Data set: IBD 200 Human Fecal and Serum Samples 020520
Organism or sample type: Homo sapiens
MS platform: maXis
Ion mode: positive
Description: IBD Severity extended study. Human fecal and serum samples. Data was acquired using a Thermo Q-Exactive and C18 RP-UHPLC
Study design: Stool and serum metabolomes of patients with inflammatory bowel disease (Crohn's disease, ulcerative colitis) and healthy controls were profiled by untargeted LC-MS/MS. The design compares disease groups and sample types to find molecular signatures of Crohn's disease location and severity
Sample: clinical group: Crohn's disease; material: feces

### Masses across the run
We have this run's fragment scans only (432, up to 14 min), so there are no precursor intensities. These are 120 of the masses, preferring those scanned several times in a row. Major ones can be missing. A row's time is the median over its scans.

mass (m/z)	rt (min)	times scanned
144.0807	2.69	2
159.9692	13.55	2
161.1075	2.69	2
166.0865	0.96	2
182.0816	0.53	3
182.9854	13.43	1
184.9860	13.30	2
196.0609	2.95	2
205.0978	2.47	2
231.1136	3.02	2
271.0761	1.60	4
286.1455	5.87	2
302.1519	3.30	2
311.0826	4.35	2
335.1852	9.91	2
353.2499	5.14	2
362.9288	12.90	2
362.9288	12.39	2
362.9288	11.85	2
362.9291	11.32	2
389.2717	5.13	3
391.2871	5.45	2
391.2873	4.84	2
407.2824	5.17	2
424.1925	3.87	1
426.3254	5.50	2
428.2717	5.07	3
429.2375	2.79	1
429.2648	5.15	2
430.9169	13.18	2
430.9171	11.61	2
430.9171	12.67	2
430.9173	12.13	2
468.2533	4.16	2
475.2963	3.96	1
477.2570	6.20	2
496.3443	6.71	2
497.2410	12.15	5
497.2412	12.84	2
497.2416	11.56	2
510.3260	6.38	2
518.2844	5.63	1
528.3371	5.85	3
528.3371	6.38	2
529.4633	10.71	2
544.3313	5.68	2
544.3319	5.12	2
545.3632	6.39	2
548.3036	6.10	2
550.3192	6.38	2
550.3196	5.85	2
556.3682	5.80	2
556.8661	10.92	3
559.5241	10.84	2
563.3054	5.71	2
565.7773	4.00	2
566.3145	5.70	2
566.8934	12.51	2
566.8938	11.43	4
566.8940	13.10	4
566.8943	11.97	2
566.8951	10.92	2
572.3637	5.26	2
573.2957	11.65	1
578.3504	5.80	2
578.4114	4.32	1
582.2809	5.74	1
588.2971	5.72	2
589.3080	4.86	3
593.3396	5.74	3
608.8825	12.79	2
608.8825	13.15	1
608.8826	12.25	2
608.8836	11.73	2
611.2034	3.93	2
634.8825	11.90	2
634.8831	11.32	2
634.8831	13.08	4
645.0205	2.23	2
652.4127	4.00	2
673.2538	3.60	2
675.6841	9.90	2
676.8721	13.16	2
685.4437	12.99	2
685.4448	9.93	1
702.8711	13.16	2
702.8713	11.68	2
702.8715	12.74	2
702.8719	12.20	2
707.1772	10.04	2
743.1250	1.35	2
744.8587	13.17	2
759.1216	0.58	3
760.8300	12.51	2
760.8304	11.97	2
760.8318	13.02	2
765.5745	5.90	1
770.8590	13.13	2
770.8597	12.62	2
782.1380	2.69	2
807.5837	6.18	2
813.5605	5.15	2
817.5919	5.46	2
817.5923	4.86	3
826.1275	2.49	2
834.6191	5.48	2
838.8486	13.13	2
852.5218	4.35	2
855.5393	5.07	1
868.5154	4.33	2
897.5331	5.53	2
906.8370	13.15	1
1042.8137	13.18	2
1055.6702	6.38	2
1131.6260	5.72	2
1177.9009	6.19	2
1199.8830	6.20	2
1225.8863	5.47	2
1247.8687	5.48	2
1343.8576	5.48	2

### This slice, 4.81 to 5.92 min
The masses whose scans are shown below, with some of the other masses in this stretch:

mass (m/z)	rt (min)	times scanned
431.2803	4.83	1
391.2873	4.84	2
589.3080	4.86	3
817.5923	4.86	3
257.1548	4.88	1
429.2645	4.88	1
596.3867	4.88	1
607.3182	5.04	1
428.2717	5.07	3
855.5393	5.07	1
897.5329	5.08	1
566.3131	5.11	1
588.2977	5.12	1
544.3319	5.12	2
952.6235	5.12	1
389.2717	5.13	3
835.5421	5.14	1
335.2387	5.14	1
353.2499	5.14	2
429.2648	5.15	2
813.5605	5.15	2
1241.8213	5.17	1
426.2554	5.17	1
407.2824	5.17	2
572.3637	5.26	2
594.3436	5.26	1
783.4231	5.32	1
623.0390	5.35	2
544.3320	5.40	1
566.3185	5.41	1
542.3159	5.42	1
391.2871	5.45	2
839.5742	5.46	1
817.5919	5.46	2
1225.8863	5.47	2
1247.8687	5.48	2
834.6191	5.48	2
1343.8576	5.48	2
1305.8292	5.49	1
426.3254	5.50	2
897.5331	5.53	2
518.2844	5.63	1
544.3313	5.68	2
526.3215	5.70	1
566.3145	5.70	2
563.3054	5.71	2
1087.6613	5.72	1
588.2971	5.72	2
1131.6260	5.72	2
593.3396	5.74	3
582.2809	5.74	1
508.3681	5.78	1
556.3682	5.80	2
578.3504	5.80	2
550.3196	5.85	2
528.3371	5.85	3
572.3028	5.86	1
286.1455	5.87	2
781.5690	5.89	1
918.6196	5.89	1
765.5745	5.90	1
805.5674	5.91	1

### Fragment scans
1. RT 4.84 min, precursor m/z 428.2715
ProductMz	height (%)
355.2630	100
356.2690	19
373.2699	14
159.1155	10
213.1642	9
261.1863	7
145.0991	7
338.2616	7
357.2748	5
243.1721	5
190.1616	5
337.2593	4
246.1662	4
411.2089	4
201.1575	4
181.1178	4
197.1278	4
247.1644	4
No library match. No confident formula. Fragments with one fitting formula: 159.1155 C12H15+, 145.0991 C11H13+.

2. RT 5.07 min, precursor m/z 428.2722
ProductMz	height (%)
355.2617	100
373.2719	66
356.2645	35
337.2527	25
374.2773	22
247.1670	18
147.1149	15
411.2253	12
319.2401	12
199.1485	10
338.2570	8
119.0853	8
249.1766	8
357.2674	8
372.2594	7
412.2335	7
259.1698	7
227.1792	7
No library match. No confident formula. Fragments with one fitting formula: 147.1149 C11H15+, 119.0853 C9H11+.

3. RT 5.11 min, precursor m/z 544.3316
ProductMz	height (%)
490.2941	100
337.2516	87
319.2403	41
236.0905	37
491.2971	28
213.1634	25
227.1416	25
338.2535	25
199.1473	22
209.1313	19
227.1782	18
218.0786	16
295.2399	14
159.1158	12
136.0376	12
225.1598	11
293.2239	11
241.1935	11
Ion C31H46NO7+, likely [M+H]+ of C31H45NO7; structure open.

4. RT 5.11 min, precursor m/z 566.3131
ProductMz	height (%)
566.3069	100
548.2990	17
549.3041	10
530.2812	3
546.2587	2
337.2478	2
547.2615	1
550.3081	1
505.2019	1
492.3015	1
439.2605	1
Comes out with scan 3, and the two masses fit one molecule, C31H45NO7, as [M+H]+ there and [M+Na]+ here. The ion is then C31H45NNaO7+.

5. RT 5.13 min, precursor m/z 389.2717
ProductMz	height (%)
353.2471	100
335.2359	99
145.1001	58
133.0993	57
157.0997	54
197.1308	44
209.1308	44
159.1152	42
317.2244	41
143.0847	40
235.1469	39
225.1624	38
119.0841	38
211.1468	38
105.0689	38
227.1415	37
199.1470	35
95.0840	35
Composition C24H37O4+; not identified further. Estimated probability 1.00. Likely class: Steroids and steroid derivatives.
Peaks:
m/z 95.0840 C7H11+
m/z 105.0689 C8H9+
m/z 119.0841 C9H11+
m/z 133.0993 C10H13+
m/z 143.0847 C11H11+
m/z 145.1001 C11H13+
m/z 157.0997 C12H13+
m/z 159.1152 C12H15+
m/z 197.1308 C15H17+
m/z 199.1470 C15H19+
m/z 209.1308 C16H17+
m/z 211.1468 C16H19+
m/z 225.1624 C17H21+
m/z 227.1415 C16H19O+
m/z 317.2244 C24H29+
m/z 335.2359 C24H31O+ (loss of 3 H2O)

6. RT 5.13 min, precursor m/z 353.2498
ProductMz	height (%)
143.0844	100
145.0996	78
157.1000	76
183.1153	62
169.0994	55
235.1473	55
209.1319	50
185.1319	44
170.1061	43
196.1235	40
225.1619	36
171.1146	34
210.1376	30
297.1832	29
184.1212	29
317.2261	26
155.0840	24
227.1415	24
Composition C24H33O2+; not identified further. Estimated probability 1.00. Likely class: Steroids and steroid derivatives. May be an in-source fragment.
Peaks:
m/z 143.0844 C11H11+
m/z 145.0996 C11H13+
m/z 155.0840 C12H11+
m/z 157.1000 C12H13+
m/z 169.0994 C13H13+
m/z 170.1061 C13H14+•
m/z 171.1146 C13H15+
m/z 183.1153 C14H15+
m/z 185.1319 C14H17+
m/z 196.1235 C15H16+•
m/z 210.1376 C16H18+•
m/z 225.1619 C17H21+
m/z 227.1415 C16H19O+
m/z 235.1473 C18H19+
m/z 297.1832 C20H25O2+ (loss of C4H8)

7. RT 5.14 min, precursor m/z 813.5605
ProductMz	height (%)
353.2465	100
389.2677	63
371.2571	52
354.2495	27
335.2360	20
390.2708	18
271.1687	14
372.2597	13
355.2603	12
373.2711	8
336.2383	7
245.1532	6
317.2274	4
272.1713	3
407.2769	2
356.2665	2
Composition C48H77O10+; not identified further. This scan alone may not settle the call.

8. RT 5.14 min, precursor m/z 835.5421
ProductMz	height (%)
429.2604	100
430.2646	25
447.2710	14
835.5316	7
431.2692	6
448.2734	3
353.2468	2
Composition C48H76NaO10+; not identified further. Estimated probability 0.97. Likely class: Steroids and steroid derivatives.
Peaks:
m/z 429.2604 C26H37O5+
m/z 447.2710 C26H39O6+
m/z 835.5316 C48H76NaO10+ precursor

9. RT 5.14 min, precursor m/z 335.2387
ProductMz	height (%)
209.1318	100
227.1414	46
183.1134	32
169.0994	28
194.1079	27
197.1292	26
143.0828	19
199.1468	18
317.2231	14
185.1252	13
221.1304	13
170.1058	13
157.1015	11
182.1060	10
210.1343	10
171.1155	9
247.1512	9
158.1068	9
Composition C24H31O+; not identified further. May be an in-source fragment. Estimated probability 0.90.
Peaks:
m/z 143.0828 C11H11+
m/z 169.0994 C13H13+
m/z 170.1058 C13H14+•
m/z 171.1155 C13H15+
m/z 194.1079 C15H14+•
m/z 197.1292 C15H17+
m/z 199.1468 C15H19+
m/z 209.1318 C16H17+
m/z 221.1304 C17H17+
m/z 227.1414 C16H19O+
m/z 317.2231 C24H29+ (loss of H2O)

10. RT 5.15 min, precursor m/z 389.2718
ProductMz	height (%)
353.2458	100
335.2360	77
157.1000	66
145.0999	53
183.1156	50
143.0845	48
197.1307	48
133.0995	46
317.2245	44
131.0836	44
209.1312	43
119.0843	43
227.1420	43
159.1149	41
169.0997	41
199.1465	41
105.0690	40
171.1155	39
[M+H-H2O]+ of C24H38O5, probably 7-Ketodeoxycholic acid, CC(CCC(=O)O)C1CCC2C3C(=O)CC4CC(O)CCC4(C)C3CC(O)C12C. Estimated probability 0.73. Likely class: Steroids and steroid derivatives.
Peaks:
m/z 105.0690 C8H9+
m/z 119.0843 C9H11+
m/z 131.0836 C10H11+
m/z 133.0995 C10H13+
m/z 143.0845 C11H11+
m/z 145.0999 C11H13+
m/z 157.1000 C12H13+
m/z 159.1149 C12H15+
m/z 169.0997 C13H13+
m/z 171.1155 C13H15+
m/z 183.1156 C14H15+
m/z 197.1307 C15H17+
m/z 199.1465 C15H19+
m/z 209.1312 C16H17+
m/z 227.1420 C16H19O+
m/z 317.2245 C24H29+
m/z 335.2360 C24H31O+ (loss of 3 H2O)
m/z 353.2458 C24H33O2+ (loss of 2 H2O)
Ranked candidates:
7-Ketodeoxycholic acid, CC(CCC(=O)O)C1CCC2C3C(=O)CC4CC(O)CCC4(C)C3CC(O)C12C as [M+H-H2O]+ 0.73
9(11),(5beta)-Cholenic acid-3alpha-ol-12-one, CC(CCC(=O)O)C1CCC2C3CCC4CC(O)CCC4(C)C3=CC(=O)C12C as [M+H]+ 0.04
something else 0.23

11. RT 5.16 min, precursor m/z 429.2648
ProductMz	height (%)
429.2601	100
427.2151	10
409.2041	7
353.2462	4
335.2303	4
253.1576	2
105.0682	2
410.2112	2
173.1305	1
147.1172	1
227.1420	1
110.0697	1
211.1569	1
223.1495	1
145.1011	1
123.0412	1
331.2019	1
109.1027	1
Composition C24H38NaO5+; not identified further. This scan alone may not settle the call.

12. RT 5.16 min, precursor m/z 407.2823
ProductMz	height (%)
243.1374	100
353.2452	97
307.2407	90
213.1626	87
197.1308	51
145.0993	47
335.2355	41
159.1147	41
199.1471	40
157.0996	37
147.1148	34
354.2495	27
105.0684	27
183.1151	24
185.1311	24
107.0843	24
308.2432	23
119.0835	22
C24H38O5, seen as [M+H]+. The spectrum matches 3-alpha-7-beta-12-keto, CC(CCC(=O)O)C1CCC2C3C(O)CC4CC(O)CCC4(C)C3CC(=O)C12C (MSI level 2). Isomers are not excluded. Belongs to Lipids and lipid-like molecules > Steroids and steroid derivatives.
Peaks:
m/z 105.0684 C8H9+
m/z 107.0843 C8H11+
m/z 119.0835 C9H11+
m/z 145.0993 C11H13+
m/z 147.1148 C11H15+
m/z 157.0996 C12H13+
m/z 159.1147 C12H15+
m/z 183.1151 C14H15+
m/z 185.1311 C14H17+
m/z 197.1308 C15H17+
m/z 199.1471 C15H19+
m/z 213.1626 C16H21+
m/z 307.2407 C23H31+
m/z 335.2355 C24H31O+
m/z 353.2452 C24H33O2+ (loss of 3 H2O)

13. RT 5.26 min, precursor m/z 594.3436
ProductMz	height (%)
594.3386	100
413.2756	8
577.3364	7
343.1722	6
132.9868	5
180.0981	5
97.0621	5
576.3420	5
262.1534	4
[M+Na]+ of C33H49NO7: Tyr-CA, CC(CCC(=O)NC(Cc1ccc(O)cc1)C(=O)O)C1CCC2C3C(O)CC4CC(O)CCC4(C)C3CC(O)C12C, or an isomer much like it. Estimated probability 0.91. Likely class: Steroids and steroid derivatives. This ion alone may not settle the call.
Peaks:
m/z 97.0621 C4H10NaO+
m/z 180.0981 C8H15NNaO2+
m/z 262.1534 C17H21NNa+
m/z 343.1722 C17H27O7+
m/z 413.2756 C28H38NaO+
m/z 594.3386 C33H49NNaO7+ precursor

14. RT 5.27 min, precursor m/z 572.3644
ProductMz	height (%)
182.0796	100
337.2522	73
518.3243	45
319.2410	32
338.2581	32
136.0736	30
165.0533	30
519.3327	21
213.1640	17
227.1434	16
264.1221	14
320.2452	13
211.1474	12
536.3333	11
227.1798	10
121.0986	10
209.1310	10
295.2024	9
Comes out with scan 13, and the two masses fit one molecule, C33H49NO7, as [M+Na]+ there and [M+H]+ here. [M+H]+ of C33H49NO7: Tyr-CA, CC(CCC(=O)NC(Cc1ccc(O)cc1)C(=O)O)C1CCC2C3C(O)CC4CC(O)CCC4(C)C3CC(O)C12C, or an isomer much like it. Estimated probability 0.95. Likely class: Steroids and steroid derivatives.
Peaks:
m/z 136.0736 C8H10NO+
m/z 165.0533 C9H9O3+
m/z 182.0796 C9H12NO3+
m/z 209.1310 C16H17+
m/z 211.1474 C16H19+
m/z 264.1221 C14H18NO4+
m/z 295.2024 C21H27O+
m/z 319.2410 C24H31+
m/z 337.2522 C17H37O6+
m/z 518.3243 C33H44NO4+ (loss of 3 H2O)
m/z 519.3327 C33H45NO4+•
m/z 536.3333 C33H46NO5+ (loss of 2 H2O)
Ranked candidates for C33H49NO7 [M+H]+:
Tyr-CA, CC(CCC(=O)NC(Cc1ccc(O)cc1)C(=O)O)C1CCC2C3C(O)CC4CC(O)CCC4(C)C3CC(O)C12C 0.41
CC(CCC(=O)NC(Cc1ccc(O)cc1)C(=O)O)C1C(O)CC2C3C(O)CC4CC(O)CCC4(C)C3CCC21C (in silico) 0.03
something else 0.56

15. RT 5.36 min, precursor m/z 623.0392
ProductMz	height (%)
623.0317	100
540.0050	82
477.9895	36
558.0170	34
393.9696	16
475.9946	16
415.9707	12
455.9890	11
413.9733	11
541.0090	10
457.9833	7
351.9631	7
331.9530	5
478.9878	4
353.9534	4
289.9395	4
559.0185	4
Likely inorganic or metal-containing ion. This scan alone may not settle the call. Estimated probability 0.78.

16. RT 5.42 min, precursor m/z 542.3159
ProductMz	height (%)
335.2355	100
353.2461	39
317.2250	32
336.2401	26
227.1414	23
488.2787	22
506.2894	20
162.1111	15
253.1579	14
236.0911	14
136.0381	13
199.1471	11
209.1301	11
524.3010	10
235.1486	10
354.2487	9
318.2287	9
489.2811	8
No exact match. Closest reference: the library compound, CC(CCC(=O)NCCS(=O)(=O)O)C1CCC2C3C(O)CC4CC(=O)CCC4(C)C3CC(O)C12C ([M+H]+ 514.2833), shifted by +28.0313 (+C2H4). Formula C28H47NO7S, [M+H]+. The scaffold is a hypothesis.
Peaks:
m/z 199.1471 C15H19+
m/z 209.1301 C16H17+
m/z 227.1414 C16H19O+
m/z 235.1486 C15H23S+
m/z 236.0911 C9H18NO4S+
m/z 317.2250 C21H33S+
m/z 335.2355 C21H35OS+
m/z 353.2461 C21H37O2S+
m/z 488.2787 C28H42NO4S+ (loss of 3 H2O)
m/z 506.2894 C28H44NO5S+ (loss of 2 H2O)

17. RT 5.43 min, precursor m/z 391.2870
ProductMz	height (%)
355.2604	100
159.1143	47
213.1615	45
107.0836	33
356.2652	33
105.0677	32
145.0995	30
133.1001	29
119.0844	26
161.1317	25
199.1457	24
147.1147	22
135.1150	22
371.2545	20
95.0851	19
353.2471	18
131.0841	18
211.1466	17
Composition C24H39O4+; not identified further. Estimated probability 1.00. Likely class: Steroids and steroid derivatives.
Peaks:
m/z 95.0851 C7H11+
m/z 105.0677 C8H9+
m/z 107.0836 C8H11+
m/z 119.0844 C9H11+
m/z 131.0841 C10H11+
m/z 133.1001 C10H13+
m/z 135.1150 C10H15+
m/z 145.0995 C11H13+
m/z 147.1147 C11H15+
m/z 159.1143 C12H15+
m/z 161.1317 C12H17+
m/z 199.1457 C15H19+
m/z 211.1466 C16H19+
m/z 213.1615 C16H21+
m/z 355.2604 C24H35O2+ (loss of 2 H2O)

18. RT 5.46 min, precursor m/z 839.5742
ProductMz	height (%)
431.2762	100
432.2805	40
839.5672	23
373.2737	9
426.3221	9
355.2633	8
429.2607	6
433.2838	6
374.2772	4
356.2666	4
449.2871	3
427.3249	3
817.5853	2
Composition C48H80NaO10+; not identified further. Estimated probability 1.00. Likely class: Steroids and steroid derivatives.
Peaks:
m/z 429.2607 C26H37O5+
m/z 431.2762 C26H39O5+

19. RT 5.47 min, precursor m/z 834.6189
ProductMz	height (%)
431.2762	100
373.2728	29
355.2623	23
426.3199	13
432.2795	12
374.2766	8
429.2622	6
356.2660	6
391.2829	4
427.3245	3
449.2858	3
Composition C48H84NO10+; not identified further. Estimated probability 0.97. Likely class: Steroids and steroid derivatives.
Peaks:
m/z 373.2728 C27H35N+•
m/z 426.3199 C24H44NO5+
m/z 431.2762 C26H39O5+

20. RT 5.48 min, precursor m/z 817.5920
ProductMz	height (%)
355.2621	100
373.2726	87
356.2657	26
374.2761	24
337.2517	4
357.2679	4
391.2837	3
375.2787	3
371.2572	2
Composition C48H81O10+; not identified further.

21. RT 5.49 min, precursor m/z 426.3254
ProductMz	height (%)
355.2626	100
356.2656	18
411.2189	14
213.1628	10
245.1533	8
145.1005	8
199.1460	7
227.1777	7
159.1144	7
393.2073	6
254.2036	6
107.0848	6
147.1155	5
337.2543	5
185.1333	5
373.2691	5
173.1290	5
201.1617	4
Composition C24H44NO5+; not identified further.

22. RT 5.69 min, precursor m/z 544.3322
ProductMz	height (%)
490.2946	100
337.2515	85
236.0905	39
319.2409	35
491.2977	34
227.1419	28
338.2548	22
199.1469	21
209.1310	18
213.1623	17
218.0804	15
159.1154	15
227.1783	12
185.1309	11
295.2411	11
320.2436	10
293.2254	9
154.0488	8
Composition C31H46NO7+; not identified further. Estimated probability 0.99. Likely class: Steroids and steroid derivatives.
Peaks:
m/z 154.0488 C7H8NO3+
m/z 159.1154 C12H15+
m/z 185.1309 C14H17+
m/z 199.1469 C15H19+
m/z 209.1310 C16H17+
m/z 213.1623 C16H21+
m/z 218.0804 C12H12NO3+
m/z 227.1419 C16H19O+
m/z 227.1783 C17H23+
m/z 236.0905 C12H14NO4+
m/z 293.2254 C22H29+
m/z 295.2411 C22H31+
m/z 319.2409 C24H31+
m/z 337.2515 C24H33O+

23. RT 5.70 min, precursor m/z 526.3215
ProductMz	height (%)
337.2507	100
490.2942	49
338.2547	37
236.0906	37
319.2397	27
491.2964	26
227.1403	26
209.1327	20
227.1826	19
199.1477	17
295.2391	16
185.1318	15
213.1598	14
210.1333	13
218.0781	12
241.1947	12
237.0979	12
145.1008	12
Ion formula probably C31H44NO6+. Estimated probability 0.80.
Peaks:
m/z 145.1008 C11H13+
m/z 185.1318 C14H17+
m/z 213.1598 C16H21+
m/z 218.0781 C12H12NO3+
m/z 227.1403 C16H19O+
m/z 236.0906 C12H14NO4+
m/z 237.0979 C12H15NO4+•
m/z 295.2391 C22H31+
m/z 319.2397 C24H31+
m/z 337.2507 C24H33O+
m/z 491.2964 C31H41NO4+•

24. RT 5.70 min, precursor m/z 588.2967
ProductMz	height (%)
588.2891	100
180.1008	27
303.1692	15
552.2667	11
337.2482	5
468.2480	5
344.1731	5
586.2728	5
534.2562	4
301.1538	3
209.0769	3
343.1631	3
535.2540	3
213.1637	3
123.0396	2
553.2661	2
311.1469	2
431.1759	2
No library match. No confident formula. Losses from the precursor: 2 H2O to 552.2667, 3 H2O to 534.2562.

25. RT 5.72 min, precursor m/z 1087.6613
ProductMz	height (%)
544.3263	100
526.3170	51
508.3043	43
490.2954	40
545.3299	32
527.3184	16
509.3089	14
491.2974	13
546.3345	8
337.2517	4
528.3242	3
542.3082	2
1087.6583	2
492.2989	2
Composition C62H91N2O14+; not identified further. Much of the strong signal is not assigned to this ion.

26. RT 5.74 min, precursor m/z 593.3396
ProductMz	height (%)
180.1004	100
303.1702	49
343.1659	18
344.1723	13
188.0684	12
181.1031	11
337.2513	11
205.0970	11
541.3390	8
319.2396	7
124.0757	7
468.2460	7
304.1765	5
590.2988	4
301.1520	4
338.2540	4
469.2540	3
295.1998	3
Ion C33H45N4O6+, likely [M+H]+ of C33H44N4O6; structure open. Estimated probability 0.95. Likely class: Tetrapyrroles and derivatives.
Peaks:
m/z 180.1004 C10H14NO2+
m/z 188.0684 C11H10NO2+
m/z 303.1702 C22H23O+
m/z 319.2396 C24H31+
m/z 337.2513 C24H33O+
m/z 343.1659 C24H23O2+
m/z 344.1723 C22H22N3O+
Ranked candidates for C33H44N4O6 [M+H]+:
Urobilinogen, CCC1=C(C)C(Cc2[nH]c(Cc3[nH]c(CC4NC(=O)C(C)=C4CC)c(C)c3CCC(=O)O)c(CCC(=O)O)c2C)NC1=O 0.47
CCC1=C(C)C(Cc2[nH]c(Cc3[nH]c(CC4NC(=O)C(CC)=C4C)c(C)c3CCC(=O)O)c(CCC(=O)O)c2C)NC1=O 0.14
something else 0.39

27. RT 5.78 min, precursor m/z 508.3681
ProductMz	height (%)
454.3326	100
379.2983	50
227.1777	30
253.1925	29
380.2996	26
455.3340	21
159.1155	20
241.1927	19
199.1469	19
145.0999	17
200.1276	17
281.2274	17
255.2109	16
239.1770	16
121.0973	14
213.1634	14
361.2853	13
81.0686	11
Composition C29H50NO6+; not identified further.

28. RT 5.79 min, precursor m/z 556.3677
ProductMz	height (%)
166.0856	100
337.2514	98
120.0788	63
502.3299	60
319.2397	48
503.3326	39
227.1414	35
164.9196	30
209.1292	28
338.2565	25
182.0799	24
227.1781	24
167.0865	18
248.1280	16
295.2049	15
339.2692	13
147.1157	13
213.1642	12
Tentative: Phe-CA (C33H49NO6, [M+H]+), CC(CCC(=O)NC(Cc1ccccc1)C(=O)O)C1CCC2C3C(O)CC4CC(O)CCC4(C)C3CC(O)C12C, or a close isomer.
Peaks:
m/z 120.0788 C8H10N+
m/z 147.1157 C11H15+
m/z 166.0856 C9H12NO2+
m/z 209.1292 C16H17+
m/z 227.1414 C16H19O+
m/z 227.1781 C17H23+
m/z 319.2397 C24H31+
m/z 337.2514 C24H33O+
m/z 502.3299 C33H44NO3+ (loss of 3 H2O)
m/z 503.3326 C30H47O6+ (loss of C3H3N)

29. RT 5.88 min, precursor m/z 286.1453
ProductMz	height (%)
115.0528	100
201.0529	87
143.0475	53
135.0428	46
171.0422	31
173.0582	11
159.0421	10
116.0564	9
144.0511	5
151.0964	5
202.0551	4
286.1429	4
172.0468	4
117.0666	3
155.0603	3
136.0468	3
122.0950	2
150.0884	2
Piperine, C17H19NO3, [M+H]+, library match (level 2). SMILES O=C(C=CC=Cc1ccc2c(c1)OCO2)N1CCCCC1. Compound class: Alkaloids and derivatives.
Peaks:
m/z 115.0528 C9H7+
m/z 122.0950 C8H12N+
m/z 135.0428 C8H7O2+
m/z 143.0475 C10H7O+
m/z 159.0421 C10H7O2+
m/z 171.0422 C11H7O2+
m/z 173.0582 C11H9O2+
m/z 201.0529 C12H9O3+ (loss of C5H11N)
m/z 286.1429 C17H20NO3+ precursor

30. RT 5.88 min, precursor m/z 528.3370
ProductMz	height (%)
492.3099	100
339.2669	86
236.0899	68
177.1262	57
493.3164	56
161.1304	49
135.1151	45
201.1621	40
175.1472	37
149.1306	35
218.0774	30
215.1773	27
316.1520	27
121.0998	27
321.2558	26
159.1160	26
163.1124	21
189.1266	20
Composition C31H46NO6+; not identified further. Estimated probability 0.94. Likely class: Steroids and steroid derivatives.
Peaks:
m/z 121.0998 C9H13+
m/z 135.1151 C10H15+
m/z 149.1306 C11H17+
m/z 159.1160 C12H15+
m/z 161.1304 C12H17+
m/z 175.1472 C13H19+
m/z 177.1262 C12H17O+
m/z 189.1266 C13H17O+
m/z 201.1621 C15H21+
m/z 215.1773 C16H23+
m/z 218.0774 C12H12NO3+
m/z 236.0899 C12H14NO4+
m/z 316.1520 C18H22NO4+
m/z 321.2558 C24H33+
m/z 339.2669 C24H35O+
m/z 493.3164 C31H43NO4+•

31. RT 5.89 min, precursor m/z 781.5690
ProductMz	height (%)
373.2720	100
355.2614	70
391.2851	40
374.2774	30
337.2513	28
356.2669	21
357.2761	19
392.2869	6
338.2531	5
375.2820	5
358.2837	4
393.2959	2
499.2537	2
Composition C48H77O8+; not identified further. Estimated probability 1.00. Likely class: Steroids and steroid derivatives.
Peaks:
m/z 337.2513 C24H33O+
m/z 355.2614 C24H35O2+
m/z 357.2761 C24H37O2+
m/z 373.2720 C24H37O3+

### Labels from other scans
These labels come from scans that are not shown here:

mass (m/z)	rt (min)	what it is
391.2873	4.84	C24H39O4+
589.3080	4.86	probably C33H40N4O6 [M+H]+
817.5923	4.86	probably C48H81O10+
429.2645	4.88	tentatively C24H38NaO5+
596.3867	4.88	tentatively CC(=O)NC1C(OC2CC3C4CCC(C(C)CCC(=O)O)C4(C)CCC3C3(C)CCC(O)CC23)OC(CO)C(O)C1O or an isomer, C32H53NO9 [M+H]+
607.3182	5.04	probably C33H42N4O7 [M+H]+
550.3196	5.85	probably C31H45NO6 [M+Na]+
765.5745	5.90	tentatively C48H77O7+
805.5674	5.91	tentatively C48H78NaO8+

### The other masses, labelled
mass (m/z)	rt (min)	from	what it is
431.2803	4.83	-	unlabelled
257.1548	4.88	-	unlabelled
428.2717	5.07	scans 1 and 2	unlabelled
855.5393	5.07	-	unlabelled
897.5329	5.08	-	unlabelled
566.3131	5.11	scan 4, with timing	probably [M+Na]+ of the molecule that gives 544.3319 (C31H45NO7)
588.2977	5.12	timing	probably [M+2Na-H]+ of the molecule that gives 544.3319 (C31H45NO7)
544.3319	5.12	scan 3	probably C31H45NO7 [M+H]+
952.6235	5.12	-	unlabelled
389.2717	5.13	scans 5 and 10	likely 7-Ketodeoxycholic acid, C24H38O5 [M+H-H2O]+
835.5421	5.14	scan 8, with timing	probably [2M+Na]+ of the molecule that gives 407.2824 (putatively 3-alpha-7-beta-12-keto)
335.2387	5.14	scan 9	C24H31O+
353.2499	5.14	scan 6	C24H33O2+
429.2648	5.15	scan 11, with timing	probably [M+Na]+ of the molecule that gives 407.2824 (putatively 3-alpha-7-beta-12-keto)
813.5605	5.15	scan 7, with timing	probably [2M+H]+ of the molecule that gives 407.2824 (putatively 3-alpha-7-beta-12-keto)
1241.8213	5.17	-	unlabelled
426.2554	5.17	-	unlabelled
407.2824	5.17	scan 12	putatively 3-alpha-7-beta-12-keto, C24H38O5 [M+H]+
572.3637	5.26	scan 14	Tyr-CA or an isomer, C33H49NO7 [M+H]+
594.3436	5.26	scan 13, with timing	probably [M+Na]+ of the molecule that gives 572.3637 (Tyr-CA or an isomer)
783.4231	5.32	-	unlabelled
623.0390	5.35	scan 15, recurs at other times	probably an inorganic or metal-containing ion (perhaps background, or a peak's tail)
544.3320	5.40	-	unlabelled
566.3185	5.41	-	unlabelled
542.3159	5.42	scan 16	probably C28H47NO7S [M+H]+
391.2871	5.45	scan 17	C24H39O4+
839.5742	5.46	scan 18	C48H80NaO10+
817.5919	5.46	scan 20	probably C48H81O10+
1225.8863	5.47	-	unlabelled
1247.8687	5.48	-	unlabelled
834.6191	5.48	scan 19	C48H84NO10+
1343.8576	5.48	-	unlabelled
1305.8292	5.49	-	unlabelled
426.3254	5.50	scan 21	probably C24H44NO5+
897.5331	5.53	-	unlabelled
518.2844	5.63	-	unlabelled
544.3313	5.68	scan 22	C31H46NO7+
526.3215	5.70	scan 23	tentatively C31H44NO6+
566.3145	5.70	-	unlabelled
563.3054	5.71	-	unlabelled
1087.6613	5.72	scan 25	probably C62H91N2O14+ (the spectrum may be mixed)
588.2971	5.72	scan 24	unlabelled
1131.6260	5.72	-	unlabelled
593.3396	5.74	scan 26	probably C33H44N4O6 [M+H]+
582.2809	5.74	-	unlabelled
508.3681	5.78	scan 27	probably C29H50NO6+
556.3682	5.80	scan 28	tentatively Phe-CA or an isomer, C33H49NO6 [M+H]+
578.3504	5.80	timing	probably [M+Na]+ of the molecule that gives 556.3682 (tentatively Phe-CA or an isomer)
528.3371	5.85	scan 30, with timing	probably [M+H]+ of the molecule that gives 550.3196 (C31H45NO6)
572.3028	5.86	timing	probably [M+2Na-H]+ of the molecule that gives 550.3196 (C31H45NO6)
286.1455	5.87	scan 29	putatively Piperine, C17H19NO3 [M+H]+
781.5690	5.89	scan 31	C48H77O8+
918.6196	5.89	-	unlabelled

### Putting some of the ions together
- At 5.12 min, 3 masses probably come from one molecule, C31H45NO7: 544.3319 [M+H]+, 566.3131 [M+Na]+ and 588.2977 [M+2Na-H]+.
- At 5.17 min, 4 masses probably come from one molecule, putatively 3-alpha-7-beta-12-keto (C24H38O5): 407.2824 [M+H]+, 429.2648 [M+Na]+, 813.5605 [2M+H]+ and 835.5421 [2M+Na]+.
- At 5.26 min, 2 masses probably come from one molecule, Tyr-CA or an isomer (C33H49NO7): 572.3637 [M+H]+ and 594.3436 [M+Na]+.
- At 5.80 min, 2 masses probably come from one molecule, tentatively Phe-CA or an isomer (C33H49NO6): 556.3682 [M+H]+ and 578.3504 [M+Na]+.
- At 5.85 min, 3 masses probably come from one molecule, C31H45NO6: 550.3196 [M+Na]+, 528.3371 [M+H]+ and 572.3028 [M+2Na-H]+.